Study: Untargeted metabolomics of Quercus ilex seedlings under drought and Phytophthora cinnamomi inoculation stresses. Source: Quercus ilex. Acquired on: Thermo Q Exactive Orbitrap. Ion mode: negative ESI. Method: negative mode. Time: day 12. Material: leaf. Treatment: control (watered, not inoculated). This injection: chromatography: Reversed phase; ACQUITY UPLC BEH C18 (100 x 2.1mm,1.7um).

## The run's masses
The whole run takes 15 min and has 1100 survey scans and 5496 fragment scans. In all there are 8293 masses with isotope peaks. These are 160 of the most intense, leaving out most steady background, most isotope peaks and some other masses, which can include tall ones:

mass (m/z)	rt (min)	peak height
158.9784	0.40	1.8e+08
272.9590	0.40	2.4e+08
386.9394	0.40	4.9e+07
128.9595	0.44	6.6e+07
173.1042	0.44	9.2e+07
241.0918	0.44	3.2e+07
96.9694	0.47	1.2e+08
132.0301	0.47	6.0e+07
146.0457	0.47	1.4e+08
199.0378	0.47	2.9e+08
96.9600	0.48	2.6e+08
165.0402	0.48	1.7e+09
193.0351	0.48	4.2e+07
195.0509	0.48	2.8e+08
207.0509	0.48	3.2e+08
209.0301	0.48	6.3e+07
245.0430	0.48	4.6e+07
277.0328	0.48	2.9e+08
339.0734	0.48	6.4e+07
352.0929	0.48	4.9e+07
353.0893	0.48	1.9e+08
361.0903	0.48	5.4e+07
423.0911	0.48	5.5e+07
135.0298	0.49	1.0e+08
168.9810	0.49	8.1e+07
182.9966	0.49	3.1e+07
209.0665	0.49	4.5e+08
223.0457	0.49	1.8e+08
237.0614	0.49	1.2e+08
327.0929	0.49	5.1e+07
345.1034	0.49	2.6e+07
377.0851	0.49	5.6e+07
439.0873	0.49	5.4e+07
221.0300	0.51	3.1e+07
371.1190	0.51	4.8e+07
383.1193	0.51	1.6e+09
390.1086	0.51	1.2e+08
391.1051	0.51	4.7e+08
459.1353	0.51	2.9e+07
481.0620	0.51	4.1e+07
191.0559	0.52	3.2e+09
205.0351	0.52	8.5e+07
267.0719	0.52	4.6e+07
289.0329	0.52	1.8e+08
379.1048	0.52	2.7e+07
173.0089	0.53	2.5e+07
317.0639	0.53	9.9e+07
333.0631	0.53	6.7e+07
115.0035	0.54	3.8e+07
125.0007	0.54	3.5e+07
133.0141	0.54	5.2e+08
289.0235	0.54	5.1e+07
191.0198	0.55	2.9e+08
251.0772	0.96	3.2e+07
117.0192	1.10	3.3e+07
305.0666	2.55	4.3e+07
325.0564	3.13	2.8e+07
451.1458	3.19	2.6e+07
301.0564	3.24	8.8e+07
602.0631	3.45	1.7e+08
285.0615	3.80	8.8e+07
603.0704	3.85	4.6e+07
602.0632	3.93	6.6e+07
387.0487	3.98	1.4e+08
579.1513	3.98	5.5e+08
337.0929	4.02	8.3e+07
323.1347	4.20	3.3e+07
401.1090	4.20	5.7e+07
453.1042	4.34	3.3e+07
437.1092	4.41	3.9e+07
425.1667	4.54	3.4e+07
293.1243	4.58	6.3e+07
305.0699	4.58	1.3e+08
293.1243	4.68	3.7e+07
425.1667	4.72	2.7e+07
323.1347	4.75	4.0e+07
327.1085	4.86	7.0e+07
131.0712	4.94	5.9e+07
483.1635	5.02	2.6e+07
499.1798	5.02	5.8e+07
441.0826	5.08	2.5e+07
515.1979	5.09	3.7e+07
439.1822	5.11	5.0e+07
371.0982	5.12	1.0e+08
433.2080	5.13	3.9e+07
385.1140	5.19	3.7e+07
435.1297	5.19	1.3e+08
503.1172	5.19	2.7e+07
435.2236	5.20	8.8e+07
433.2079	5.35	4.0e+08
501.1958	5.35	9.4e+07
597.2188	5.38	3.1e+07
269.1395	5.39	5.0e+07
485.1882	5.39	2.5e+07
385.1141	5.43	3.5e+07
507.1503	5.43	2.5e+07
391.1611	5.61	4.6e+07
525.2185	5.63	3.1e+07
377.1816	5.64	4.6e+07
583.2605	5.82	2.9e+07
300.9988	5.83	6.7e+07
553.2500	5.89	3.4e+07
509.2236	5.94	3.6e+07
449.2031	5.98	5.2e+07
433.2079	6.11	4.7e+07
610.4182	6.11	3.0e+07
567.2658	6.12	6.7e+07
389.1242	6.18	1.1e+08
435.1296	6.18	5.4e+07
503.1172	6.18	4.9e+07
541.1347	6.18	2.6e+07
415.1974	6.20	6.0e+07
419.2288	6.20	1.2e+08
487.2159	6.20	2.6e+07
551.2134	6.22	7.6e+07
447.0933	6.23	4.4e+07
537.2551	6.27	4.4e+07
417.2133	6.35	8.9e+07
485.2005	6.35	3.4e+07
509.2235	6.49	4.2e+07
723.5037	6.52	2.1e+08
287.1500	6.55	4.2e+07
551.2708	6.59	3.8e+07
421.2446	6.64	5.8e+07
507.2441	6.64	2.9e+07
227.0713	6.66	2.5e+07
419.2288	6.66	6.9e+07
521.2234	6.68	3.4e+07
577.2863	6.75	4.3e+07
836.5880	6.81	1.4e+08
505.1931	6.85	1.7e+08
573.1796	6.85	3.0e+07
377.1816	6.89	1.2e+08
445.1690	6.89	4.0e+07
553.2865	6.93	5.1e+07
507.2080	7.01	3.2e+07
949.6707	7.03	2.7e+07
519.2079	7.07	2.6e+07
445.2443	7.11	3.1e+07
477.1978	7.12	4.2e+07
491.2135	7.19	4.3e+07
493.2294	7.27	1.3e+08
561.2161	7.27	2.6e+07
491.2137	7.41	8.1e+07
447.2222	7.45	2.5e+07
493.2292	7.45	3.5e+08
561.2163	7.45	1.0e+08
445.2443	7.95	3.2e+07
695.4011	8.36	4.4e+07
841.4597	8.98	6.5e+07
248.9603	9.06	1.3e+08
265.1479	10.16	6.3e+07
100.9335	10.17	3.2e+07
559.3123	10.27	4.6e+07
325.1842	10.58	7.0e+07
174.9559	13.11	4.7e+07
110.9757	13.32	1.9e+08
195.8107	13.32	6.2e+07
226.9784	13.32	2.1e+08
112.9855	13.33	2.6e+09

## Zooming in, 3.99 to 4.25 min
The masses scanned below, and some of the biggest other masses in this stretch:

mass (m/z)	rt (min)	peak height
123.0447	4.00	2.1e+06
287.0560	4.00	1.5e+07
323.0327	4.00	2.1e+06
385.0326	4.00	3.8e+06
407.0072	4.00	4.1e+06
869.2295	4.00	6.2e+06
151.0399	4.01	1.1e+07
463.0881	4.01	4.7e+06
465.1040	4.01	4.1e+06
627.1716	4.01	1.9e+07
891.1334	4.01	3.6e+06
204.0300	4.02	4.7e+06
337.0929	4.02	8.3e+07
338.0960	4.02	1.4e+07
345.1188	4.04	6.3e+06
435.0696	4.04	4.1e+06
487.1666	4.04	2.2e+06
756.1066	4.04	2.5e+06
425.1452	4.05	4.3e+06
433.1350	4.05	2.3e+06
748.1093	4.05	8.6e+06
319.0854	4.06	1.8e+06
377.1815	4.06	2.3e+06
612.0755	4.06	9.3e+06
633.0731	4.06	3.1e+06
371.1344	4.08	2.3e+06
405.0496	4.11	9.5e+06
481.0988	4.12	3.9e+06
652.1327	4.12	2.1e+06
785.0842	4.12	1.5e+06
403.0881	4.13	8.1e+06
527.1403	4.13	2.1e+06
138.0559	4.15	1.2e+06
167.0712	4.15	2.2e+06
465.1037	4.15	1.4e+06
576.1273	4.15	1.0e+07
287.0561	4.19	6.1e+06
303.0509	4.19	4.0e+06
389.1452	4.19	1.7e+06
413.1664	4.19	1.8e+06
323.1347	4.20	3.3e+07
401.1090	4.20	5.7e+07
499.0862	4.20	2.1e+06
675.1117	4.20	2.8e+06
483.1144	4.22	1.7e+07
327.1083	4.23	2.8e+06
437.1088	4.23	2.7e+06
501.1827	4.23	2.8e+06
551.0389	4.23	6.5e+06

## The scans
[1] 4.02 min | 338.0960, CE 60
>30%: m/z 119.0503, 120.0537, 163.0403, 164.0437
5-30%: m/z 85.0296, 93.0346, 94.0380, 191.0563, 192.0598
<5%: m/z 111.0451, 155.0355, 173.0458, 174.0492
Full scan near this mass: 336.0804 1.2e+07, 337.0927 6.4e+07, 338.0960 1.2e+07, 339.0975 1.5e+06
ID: The ion is C16H17O8-. Likely class: Organooxygen compounds. The selected precursor is its M+1 isotope peak.

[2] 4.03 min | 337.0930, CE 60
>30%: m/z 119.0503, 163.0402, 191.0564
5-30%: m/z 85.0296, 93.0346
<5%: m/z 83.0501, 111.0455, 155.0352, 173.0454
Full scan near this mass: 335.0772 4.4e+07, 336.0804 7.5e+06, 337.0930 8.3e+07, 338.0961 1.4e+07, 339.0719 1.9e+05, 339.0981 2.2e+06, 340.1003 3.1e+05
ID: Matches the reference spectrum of 1,3,4-trihydroxy-5-[(E)-3-(4-hydroxyphenyl)prop-2-enoyl]oxycyclohexane-1-carboxylic acid. Formula C16H18O8, ion [M-H]-, structure O=C(C=Cc1ccc(O)cc1)OC1CC(O)(C(=O)O)CC(O)C1O. Belongs to Organic oxygen compounds / Organooxygen compounds.
Annotated peaks:
- m/z 83.0501 C5H7O-
- m/z 85.0296 C4H5O2-
- m/z 93.0346 C6H5O- from *c1ccc(O)cc1
- m/z 111.0455 C6H7O2-
- m/z 119.0503 C8H7O- from *C=Cc1ccc(O)cc1
- m/z 155.0352 C7H7O4-
- m/z 163.0402 C9H7O3- coumarate
- m/z 173.0454 C7H9O5- from *C1CC(O)(C(=O)O)CC(O)C1O
- m/z 191.0564 C7H11O6- quinate

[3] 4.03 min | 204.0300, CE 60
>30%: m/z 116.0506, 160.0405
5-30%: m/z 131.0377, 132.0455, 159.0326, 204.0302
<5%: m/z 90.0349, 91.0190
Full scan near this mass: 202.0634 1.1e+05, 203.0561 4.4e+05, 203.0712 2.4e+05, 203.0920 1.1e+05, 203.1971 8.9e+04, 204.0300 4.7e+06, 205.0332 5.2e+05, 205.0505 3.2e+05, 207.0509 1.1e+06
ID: Likely formula C10H7NO4 ([M-H]-, ion C10H6NO4-). Likely class: Quinolines and derivatives.
Annotated peaks:
- m/z 116.0506 C8H6N- (C2O4 lost)
- m/z 132.0455 C8H6NO- (C2O3 lost)
- m/z 159.0326 C9H5NO2-•
- m/z 160.0405 C9H6NO2- (CO2 lost)
- m/z 204.0302 C10H6NO4- (precursor)

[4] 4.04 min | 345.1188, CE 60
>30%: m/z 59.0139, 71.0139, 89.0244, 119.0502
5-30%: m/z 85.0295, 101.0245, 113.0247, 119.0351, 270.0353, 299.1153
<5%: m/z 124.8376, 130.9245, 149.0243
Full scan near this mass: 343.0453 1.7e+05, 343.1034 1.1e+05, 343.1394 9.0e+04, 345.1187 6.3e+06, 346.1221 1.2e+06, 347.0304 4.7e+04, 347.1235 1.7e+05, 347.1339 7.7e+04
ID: The ion is C15H21O9-.
Annotated peaks:
- m/z 59.0139 C2H3O2-
- m/z 71.0139 C3H3O2-
- m/z 85.0295 C4H5O2-
- m/z 89.0244 C3H5O3-
- m/z 101.0245 C4H5O3-
- m/z 113.0247 C5H5O3-
- m/z 119.0351 C4H7O4-
- m/z 119.0502 C8H7O-
- m/z 149.0243 C8H5O3-

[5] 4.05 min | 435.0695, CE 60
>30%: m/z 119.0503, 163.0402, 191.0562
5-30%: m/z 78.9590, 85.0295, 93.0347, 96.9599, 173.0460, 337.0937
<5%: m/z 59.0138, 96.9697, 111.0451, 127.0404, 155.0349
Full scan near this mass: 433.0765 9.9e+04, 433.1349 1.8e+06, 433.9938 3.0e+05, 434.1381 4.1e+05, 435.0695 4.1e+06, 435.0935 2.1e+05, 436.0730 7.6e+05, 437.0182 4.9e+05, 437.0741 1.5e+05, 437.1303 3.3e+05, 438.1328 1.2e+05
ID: Ranked ion formulas (unconfirmed): C16H20O12P-, score 0.89. If right, neutral C16H21O12P, [M-H]-. Assuming C16H20O12P-: fragment formulas: 337.0937 C16H17O8-, 191.0562 C7H11O6-, 173.0460 C7H9O5-, 163.0402 C9H7O3-, 119.0503 C8H7O-, 111.0451 C6H7O2-, 96.9697 H2O4P-, 93.0347 C6H5O-, 85.0295 C4H5O2-, 78.9590 O3P-.

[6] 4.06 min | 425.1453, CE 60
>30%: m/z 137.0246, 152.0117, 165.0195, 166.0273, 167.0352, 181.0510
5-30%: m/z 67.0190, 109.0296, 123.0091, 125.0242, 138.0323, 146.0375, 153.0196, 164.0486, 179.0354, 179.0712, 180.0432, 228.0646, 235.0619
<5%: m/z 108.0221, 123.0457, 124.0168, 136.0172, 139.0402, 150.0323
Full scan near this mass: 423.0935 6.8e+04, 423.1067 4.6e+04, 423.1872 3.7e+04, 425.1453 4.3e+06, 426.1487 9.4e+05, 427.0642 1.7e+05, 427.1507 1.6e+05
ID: The ion is C20H25O10-.
Annotated peaks:
- m/z 67.0190 C4H3O-
- m/z 109.0296 C6H5O2-
- m/z 125.0242 C6H5O3-
- m/z 137.0246 C7H5O3-
- m/z 138.0323 C7H6O3-•
- m/z 152.0117 C7H4O4-•
- m/z 153.0196 C7H5O4-
- m/z 165.0195 C8H5O4-
- m/z 166.0273 C8H6O4-•
- m/z 167.0352 C8H7O4-
- m/z 179.0354 C9H7O4-
- m/z 179.0712 C10H11O3-
- m/z 180.0432 C9H8O4-•
- m/z 181.0510 C9H9O4-
- m/z 235.0619 C12H11O5-

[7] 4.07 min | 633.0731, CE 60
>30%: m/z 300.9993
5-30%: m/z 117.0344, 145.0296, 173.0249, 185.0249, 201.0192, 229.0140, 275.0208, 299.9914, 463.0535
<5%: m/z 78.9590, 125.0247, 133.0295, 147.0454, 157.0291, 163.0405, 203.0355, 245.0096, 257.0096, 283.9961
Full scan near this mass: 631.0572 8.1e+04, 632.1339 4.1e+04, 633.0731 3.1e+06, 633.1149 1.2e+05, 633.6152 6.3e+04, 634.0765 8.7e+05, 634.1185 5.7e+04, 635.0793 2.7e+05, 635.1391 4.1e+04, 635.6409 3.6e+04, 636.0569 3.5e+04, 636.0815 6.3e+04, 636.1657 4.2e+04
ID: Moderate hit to Corilagin, O=C(OC1OC2COC(=O)c3cc(O)c(O)c(O)c3-c3c(cc(O)c(O)c3O)C(=O)OC(C2O)C1O)c1cc(O)c(O)c(O)c1; C27H22O18 as [M-H]-. The formula is firmer than the structure. (Tannins).
Annotated peaks:
- m/z 117.0344 C8H5O-
- m/z 125.0247 C6H5O3-
- m/z 133.0295 C8H5O2-
- m/z 145.0296 C9H5O2-
- m/z 147.0454 C9H7O2-
- m/z 163.0405 C9H7O3-
- m/z 203.0355 C11H7O4-
- m/z 275.0208 C13H7O7-
- m/z 463.0535 C20H15O13-

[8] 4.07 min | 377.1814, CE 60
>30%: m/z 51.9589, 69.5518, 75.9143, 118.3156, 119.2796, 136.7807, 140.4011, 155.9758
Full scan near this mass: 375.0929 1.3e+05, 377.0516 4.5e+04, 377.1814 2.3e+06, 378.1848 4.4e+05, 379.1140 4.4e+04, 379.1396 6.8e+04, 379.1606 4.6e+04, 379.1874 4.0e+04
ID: Best ion formula, uncertain: C17H29O9-. Another ion of the same compound would help confirm this. Some main peaks are unassigned, so the spectrum may be mixed.

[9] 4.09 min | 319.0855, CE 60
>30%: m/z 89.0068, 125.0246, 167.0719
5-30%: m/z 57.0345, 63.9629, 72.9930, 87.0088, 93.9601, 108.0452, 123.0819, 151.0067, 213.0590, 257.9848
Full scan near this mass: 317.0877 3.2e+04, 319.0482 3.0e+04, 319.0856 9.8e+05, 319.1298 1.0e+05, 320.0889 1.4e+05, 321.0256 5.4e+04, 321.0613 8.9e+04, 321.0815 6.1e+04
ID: Ranked ion formulas (unconfirmed): C13H19O7S-, score 0.66. If right, neutral C13H20O7S, [M-H]-. Assuming C13H19O7S-: fragment formulas: 213.0590 C10H13O3S-, 167.0719 C9H11O3-, 151.0067 C4H7O4S-, 125.0246 C6H5O3-, 123.0819 C8H11O-, 89.0068 C3H5OS-, 87.0088 C3H3O3-, 72.9930 C2HO3-, 57.0345 C3H5O-.

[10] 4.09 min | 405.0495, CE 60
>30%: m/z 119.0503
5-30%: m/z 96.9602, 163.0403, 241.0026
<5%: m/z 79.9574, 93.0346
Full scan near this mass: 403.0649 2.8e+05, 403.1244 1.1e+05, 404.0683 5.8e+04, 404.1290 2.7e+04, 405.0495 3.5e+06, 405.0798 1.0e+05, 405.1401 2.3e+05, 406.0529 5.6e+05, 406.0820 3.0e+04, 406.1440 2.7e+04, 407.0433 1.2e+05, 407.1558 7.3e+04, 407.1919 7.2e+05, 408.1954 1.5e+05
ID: The ion is C15H17O11S-.
Annotated peaks:
- m/z 93.0346 C6H5O-
- m/z 96.9602 HO4S-
- m/z 119.0503 C8H7O-
- m/z 163.0403 C9H7O3-
- m/z 241.0026 C6H9O8S-

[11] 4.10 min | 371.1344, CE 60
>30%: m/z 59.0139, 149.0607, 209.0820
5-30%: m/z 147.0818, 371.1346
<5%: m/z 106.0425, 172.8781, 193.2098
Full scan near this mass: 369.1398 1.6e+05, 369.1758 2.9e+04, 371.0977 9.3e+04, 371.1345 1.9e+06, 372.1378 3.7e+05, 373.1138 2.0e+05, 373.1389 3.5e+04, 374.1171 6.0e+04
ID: Likely formula C17H24O9 ([M-H]-, ion C17H23O9-).
Annotated peaks:
- m/z 59.0139 C2H3O2-
- m/z 147.0818 C10H11O-
- m/z 149.0607 C9H9O2-
- m/z 209.0820 C11H13O4-
- m/z 371.1346 C17H23O9- (precursor)
Ranked candidates for C17H24O9 [M-H]-:
- O=C(O)CC(O)CCc1ccc(OC2OC(CO)C(O)C(O)C2O)cc1 (in silico) 0.13
- not listed 0.87

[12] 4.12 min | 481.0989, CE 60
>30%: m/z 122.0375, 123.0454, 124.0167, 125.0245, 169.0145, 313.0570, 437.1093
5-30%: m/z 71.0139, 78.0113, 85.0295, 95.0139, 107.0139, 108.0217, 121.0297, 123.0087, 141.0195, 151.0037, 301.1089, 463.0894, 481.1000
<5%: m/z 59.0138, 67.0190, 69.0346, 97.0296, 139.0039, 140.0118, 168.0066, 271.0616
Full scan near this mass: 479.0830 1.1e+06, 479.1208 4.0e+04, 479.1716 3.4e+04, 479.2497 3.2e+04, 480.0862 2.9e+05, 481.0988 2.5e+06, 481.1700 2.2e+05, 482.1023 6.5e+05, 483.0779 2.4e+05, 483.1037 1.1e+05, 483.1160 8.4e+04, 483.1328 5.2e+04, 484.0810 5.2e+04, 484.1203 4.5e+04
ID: The ion is C21H21O13-. Likely class: Organooxygen compounds.
Annotated peaks:
- m/z 59.0138 C2H3O2-
- m/z 69.0346 C4H5O-
- m/z 71.0139 C3H3O2-
- m/z 85.0295 C4H5O2-
- m/z 95.0139 C5H3O2-
- m/z 97.0296 C5H5O2-
- m/z 108.0217 C6H4O2-•
- m/z 121.0297 C7H5O2-
- m/z 122.0375 C7H6O2-•
- m/z 123.0454 C7H7O2-
- m/z 124.0167 C6H4O3-•
- m/z 125.0245 C6H5O3-
- m/z 141.0195 C6H5O4-
- m/z 169.0145 C7H5O5-
- m/z 271.0616 C15H11O5-
- m/z 301.1089 C17H17O5-
- m/z 313.0570 C13H13O9-
- m/z 437.1093 C20H21O11- (CO2 lost)
- m/z 463.0894 C21H19O12- (H2O lost)
- m/z 481.1000 C21H21O13- (precursor)

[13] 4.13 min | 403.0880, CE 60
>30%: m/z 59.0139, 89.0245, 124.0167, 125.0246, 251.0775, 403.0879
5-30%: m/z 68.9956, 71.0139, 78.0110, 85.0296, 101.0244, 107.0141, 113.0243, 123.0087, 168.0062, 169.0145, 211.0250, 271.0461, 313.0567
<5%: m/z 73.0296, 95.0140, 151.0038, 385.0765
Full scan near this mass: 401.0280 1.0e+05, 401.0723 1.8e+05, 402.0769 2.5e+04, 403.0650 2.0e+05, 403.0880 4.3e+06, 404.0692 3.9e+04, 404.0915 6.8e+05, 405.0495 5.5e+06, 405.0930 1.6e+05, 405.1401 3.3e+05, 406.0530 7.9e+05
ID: Likely formula C16H20O12 ([M-H]-, ion C16H19O12-). Likely class: Benzene and substituted derivatives.
Annotated peaks:
- m/z 59.0139 C2H3O2-
- m/z 71.0139 C3H3O2-
- m/z 85.0296 C4H5O2-
- m/z 89.0245 C3H5O3-
- m/z 101.0244 C4H5O3-
- m/z 113.0243 C5H5O3-
- m/z 124.0167 C6H4O3-•
- m/z 125.0246 C6H5O3-
- m/z 169.0145 C7H5O5-
- m/z 211.0250 C9H7O6-
- m/z 251.0775 C9H15O8-
- m/z 271.0461 C11H11O8-
- m/z 313.0567 C13H13O9- (C3H6O3 lost)
- m/z 403.0879 C16H19O12- (precursor)
Ranked candidates for C16H20O12 [M-H]-:
- CC(OC1OC(COC(=O)c2cc(O)c(O)c(O)c2)C(O)C(O)C1O)C(=O)O (in silico) 0.12
- not listed 0.88

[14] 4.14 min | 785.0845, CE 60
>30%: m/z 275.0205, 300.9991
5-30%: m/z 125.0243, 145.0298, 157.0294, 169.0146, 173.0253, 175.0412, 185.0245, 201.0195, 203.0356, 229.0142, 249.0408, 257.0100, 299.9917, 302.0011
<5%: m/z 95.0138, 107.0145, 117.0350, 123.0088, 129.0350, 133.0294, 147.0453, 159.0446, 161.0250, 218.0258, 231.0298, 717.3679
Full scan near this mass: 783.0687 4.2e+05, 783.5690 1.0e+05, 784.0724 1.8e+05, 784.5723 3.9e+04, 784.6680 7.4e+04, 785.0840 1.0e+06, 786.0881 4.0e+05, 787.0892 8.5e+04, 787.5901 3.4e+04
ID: Likely formula C34H26O22 ([M-H]-, ion C34H25O22-). Likely class: Tannins.
Annotated peaks:
- m/z 117.0350 C8H5O-
- m/z 125.0243 C6H5O3-
- m/z 129.0350 C9H5O-
- m/z 133.0294 C8H5O2-
- m/z 145.0298 C9H5O2-
- m/z 169.0146 C7H5O5-
- m/z 203.0356 C11H7O4-
- m/z 231.0298 C12H7O5-
- m/z 249.0408 C12H9O6-
- m/z 275.0205 C13H7O7-
Ranked candidates for C34H26O22 [M-H]-:
- Tellimagrandin I, O=CC(OC(=O)c1cc(O)c(O)c(O)c1)C(OC(=O)c1cc(O)c(O)c(O)c1)C1OC(=O)c2cc(O)c(O)c(O)c2-c2c(cc(O)c(O)c2O)C(=O)OCC1O 0.09
- O=C(OCC1OC(OC(=O)c2cc(O)c(O)c(O)c2)C(O)C2OC(=O)c3cc(O)c(O)c(O)c3-c3c(cc(O)c(O)c3O)C(=O)OC12)c1cc(O)c(O)c(O)c1 0.06
- not listed 0.85

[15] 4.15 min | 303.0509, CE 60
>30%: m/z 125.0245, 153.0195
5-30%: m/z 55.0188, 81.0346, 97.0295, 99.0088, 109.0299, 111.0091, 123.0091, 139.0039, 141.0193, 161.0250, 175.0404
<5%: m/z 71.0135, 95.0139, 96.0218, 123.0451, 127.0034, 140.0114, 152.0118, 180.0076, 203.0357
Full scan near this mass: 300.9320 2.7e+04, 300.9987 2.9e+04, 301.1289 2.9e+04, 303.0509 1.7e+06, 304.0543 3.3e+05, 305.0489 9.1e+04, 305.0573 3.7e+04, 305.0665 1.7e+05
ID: The ion is C15H11O7-.
Annotated peaks:
- m/z 55.0188 C3H3O-
- m/z 81.0346 C5H5O-
- m/z 95.0139 C5H3O2-
- m/z 97.0295 C5H5O2-
- m/z 99.0088 C4H3O3-
- m/z 109.0299 C6H5O2-
- m/z 111.0091 C5H3O3-
- m/z 125.0245 C6H5O3-
- m/z 141.0193 C6H5O4-
- m/z 153.0195 C7H5O4-
- m/z 161.0250 C9H5O3-
- m/z 175.0404 C10H7O3-

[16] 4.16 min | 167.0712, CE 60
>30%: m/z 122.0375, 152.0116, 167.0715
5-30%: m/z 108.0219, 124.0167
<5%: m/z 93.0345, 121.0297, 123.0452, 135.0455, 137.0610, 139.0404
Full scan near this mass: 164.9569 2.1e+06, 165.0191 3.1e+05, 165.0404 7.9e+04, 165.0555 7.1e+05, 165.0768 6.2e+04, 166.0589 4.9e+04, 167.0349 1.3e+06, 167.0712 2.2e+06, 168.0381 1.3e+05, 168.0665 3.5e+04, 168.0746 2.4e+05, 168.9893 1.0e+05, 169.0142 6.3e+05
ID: Likely formula C9H12O3 ([M-H]-, ion C9H11O3-).
Annotated peaks:
- m/z 93.0345 C6H5O- (C3H6O2 lost)
- m/z 108.0219 C6H4O2-•
- m/z 121.0297 C7H5O2- (C2H6O lost)
- m/z 122.0375 C7H6O2-•
- m/z 124.0167 C6H4O3-•
- m/z 135.0455 C8H7O2- (CH4O lost)
- m/z 139.0404 C7H7O3- (C2H4 lost)
- m/z 167.0715 C9H11O3- (precursor)
Ranked candidates for C9H12O3 [M-H]-:
- 4-(3-hydroxypropyl)benzene-1,2-diol, OCCCc1ccc(O)c(O)c1 0.48
- not listed 0.52

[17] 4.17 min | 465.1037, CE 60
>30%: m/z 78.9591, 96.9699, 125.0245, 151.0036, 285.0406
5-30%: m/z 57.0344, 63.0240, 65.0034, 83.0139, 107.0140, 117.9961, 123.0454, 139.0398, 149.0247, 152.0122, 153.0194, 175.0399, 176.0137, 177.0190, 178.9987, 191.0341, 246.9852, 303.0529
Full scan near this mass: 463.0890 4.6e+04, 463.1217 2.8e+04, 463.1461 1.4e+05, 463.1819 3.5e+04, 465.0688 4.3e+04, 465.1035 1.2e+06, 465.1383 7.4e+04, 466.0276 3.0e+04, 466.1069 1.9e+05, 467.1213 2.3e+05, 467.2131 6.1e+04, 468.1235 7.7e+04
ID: The ion is C21H21O12-. Likely class: Flavonoids.
Annotated peaks:
- m/z 57.0344 C3H5O-
- m/z 63.0240 C5H3-
- m/z 65.0034 C4HO-
- m/z 83.0139 C4H3O2-
- m/z 123.0454 C7H7O2-
- m/z 125.0245 C6H5O3-
- m/z 139.0398 C7H7O3-
- m/z 149.0247 C8H5O3-
- m/z 152.0122 C7H4O4-•
- m/z 153.0194 C7H5O4-
- m/z 175.0399 C10H7O3-
- m/z 177.0190 C9H5O4-
- m/z 285.0406 C15H9O6-

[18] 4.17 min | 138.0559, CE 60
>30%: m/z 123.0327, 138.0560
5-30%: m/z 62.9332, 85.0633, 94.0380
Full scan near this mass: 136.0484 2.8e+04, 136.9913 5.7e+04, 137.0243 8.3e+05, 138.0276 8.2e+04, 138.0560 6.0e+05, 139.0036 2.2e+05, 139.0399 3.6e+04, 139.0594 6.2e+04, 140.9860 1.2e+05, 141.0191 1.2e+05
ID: Likely formula C7H9NO2 ([M-H]-, ion C7H8NO2-).
Annotated peaks:
- m/z 123.0327 C6H5NO2-•
- m/z 138.0560 C7H8NO2- (precursor)

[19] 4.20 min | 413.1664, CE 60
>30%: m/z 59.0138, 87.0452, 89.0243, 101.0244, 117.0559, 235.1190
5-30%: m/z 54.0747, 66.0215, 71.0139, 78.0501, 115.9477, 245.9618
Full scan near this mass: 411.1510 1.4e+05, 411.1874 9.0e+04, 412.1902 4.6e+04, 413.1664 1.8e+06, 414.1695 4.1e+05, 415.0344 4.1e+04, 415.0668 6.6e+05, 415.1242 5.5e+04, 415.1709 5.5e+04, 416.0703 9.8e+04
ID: Best ion formula, uncertain: C16H29O12-.
Annotated peaks:
- m/z 59.0138 C2H3O2-
- m/z 71.0139 C3H3O2-
- m/z 87.0452 C4H7O2-
- m/z 89.0243 C3H5O3-
- m/z 101.0244 C4H5O3-
- m/z 117.0559 C5H9O3-
- m/z 235.1190 C10H19O6-

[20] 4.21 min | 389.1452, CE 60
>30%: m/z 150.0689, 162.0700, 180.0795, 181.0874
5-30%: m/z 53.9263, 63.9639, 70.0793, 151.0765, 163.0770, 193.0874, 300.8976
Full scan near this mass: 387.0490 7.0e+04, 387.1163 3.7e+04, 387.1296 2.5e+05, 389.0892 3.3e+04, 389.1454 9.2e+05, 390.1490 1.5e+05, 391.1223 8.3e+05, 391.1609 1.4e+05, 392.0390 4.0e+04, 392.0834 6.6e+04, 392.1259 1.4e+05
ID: Best ion formula, uncertain: C17H25O10-.
Annotated peaks:
- m/z 150.0689 C9H10O2-•
- m/z 151.0765 C9H11O2-
- m/z 163.0770 C10H11O2-
- m/z 180.0795 C10H12O3-•
- m/z 181.0874 C10H13O3-
- m/z 193.0874 C11H13O3-
Ranked candidates for C16H24O8 [M+HCOO]-:
- CCCc1c(O)ccc(OC2OC(CO)C(O)C(O)C2O)c1CO 0.13
- Moudanpioside F, CC1=CC(=O)C2CC1(OC1OC(CO)C(O)C(O)C1O)C2(C)CO 0.06
- CCC(C)c1cc(O)cc(O)c1OC1OC(CO)C(O)C(O)C1O 0.04
- not listed 0.77

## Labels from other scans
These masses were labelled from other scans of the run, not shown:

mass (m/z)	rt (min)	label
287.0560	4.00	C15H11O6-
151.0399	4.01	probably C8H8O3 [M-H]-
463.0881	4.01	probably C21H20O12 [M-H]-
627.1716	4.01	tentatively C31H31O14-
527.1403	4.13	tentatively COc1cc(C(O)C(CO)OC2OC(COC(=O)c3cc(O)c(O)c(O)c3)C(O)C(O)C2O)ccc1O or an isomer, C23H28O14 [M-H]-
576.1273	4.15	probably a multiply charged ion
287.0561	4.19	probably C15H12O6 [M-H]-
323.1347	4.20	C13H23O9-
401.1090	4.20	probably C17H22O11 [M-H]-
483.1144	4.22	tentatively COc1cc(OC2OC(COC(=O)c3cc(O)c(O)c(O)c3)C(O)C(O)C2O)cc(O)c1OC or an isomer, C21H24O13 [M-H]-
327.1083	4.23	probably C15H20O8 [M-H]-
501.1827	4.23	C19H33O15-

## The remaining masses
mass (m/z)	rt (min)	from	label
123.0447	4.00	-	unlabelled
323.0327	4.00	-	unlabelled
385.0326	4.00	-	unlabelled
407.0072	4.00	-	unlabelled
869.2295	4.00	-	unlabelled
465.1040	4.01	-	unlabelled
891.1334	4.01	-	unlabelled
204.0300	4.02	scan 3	probably C10H7NO4 [M-H]-
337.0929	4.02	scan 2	putatively 1,3,4-trihydroxy-5-[(E)-3-(4-hydroxyphenyl)prop-2-enoyl]oxycyclohexane-1-carboxylic acid, C16H18O8 [M-H]-
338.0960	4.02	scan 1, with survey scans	probably an isotope peak of 337.0929
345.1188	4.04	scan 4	C15H21O9-
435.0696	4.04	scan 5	unlabelled
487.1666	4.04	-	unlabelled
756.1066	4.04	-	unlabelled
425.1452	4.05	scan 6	C20H25O10-
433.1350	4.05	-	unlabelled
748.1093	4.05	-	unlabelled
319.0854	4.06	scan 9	unlabelled
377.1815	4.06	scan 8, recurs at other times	tentatively C17H29O9- (the spectrum may be mixed) (perhaps background, or a peak's tail)
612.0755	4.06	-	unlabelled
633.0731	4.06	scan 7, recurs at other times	tentatively Corilagin or an isomer, C27H22O18 [M-H]- (perhaps background, or a peak's tail)
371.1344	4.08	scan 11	probably C17H24O9 [M-H]-
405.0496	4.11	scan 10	C15H17O11S-
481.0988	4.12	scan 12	C21H21O13-
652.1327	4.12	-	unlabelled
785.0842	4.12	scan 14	probably C34H26O22 [M-H]-
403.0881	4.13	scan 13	probably C16H20O12 [M-H]-
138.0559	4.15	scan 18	probably C7H9NO2 [M-H]-
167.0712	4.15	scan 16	probably C9H12O3 [M-H]-
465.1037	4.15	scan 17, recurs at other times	C21H21O12- (perhaps background, or a peak's tail)
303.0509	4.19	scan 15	C15H11O7-
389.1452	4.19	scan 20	tentatively C17H25O10-
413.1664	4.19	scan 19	tentatively C16H29O12-
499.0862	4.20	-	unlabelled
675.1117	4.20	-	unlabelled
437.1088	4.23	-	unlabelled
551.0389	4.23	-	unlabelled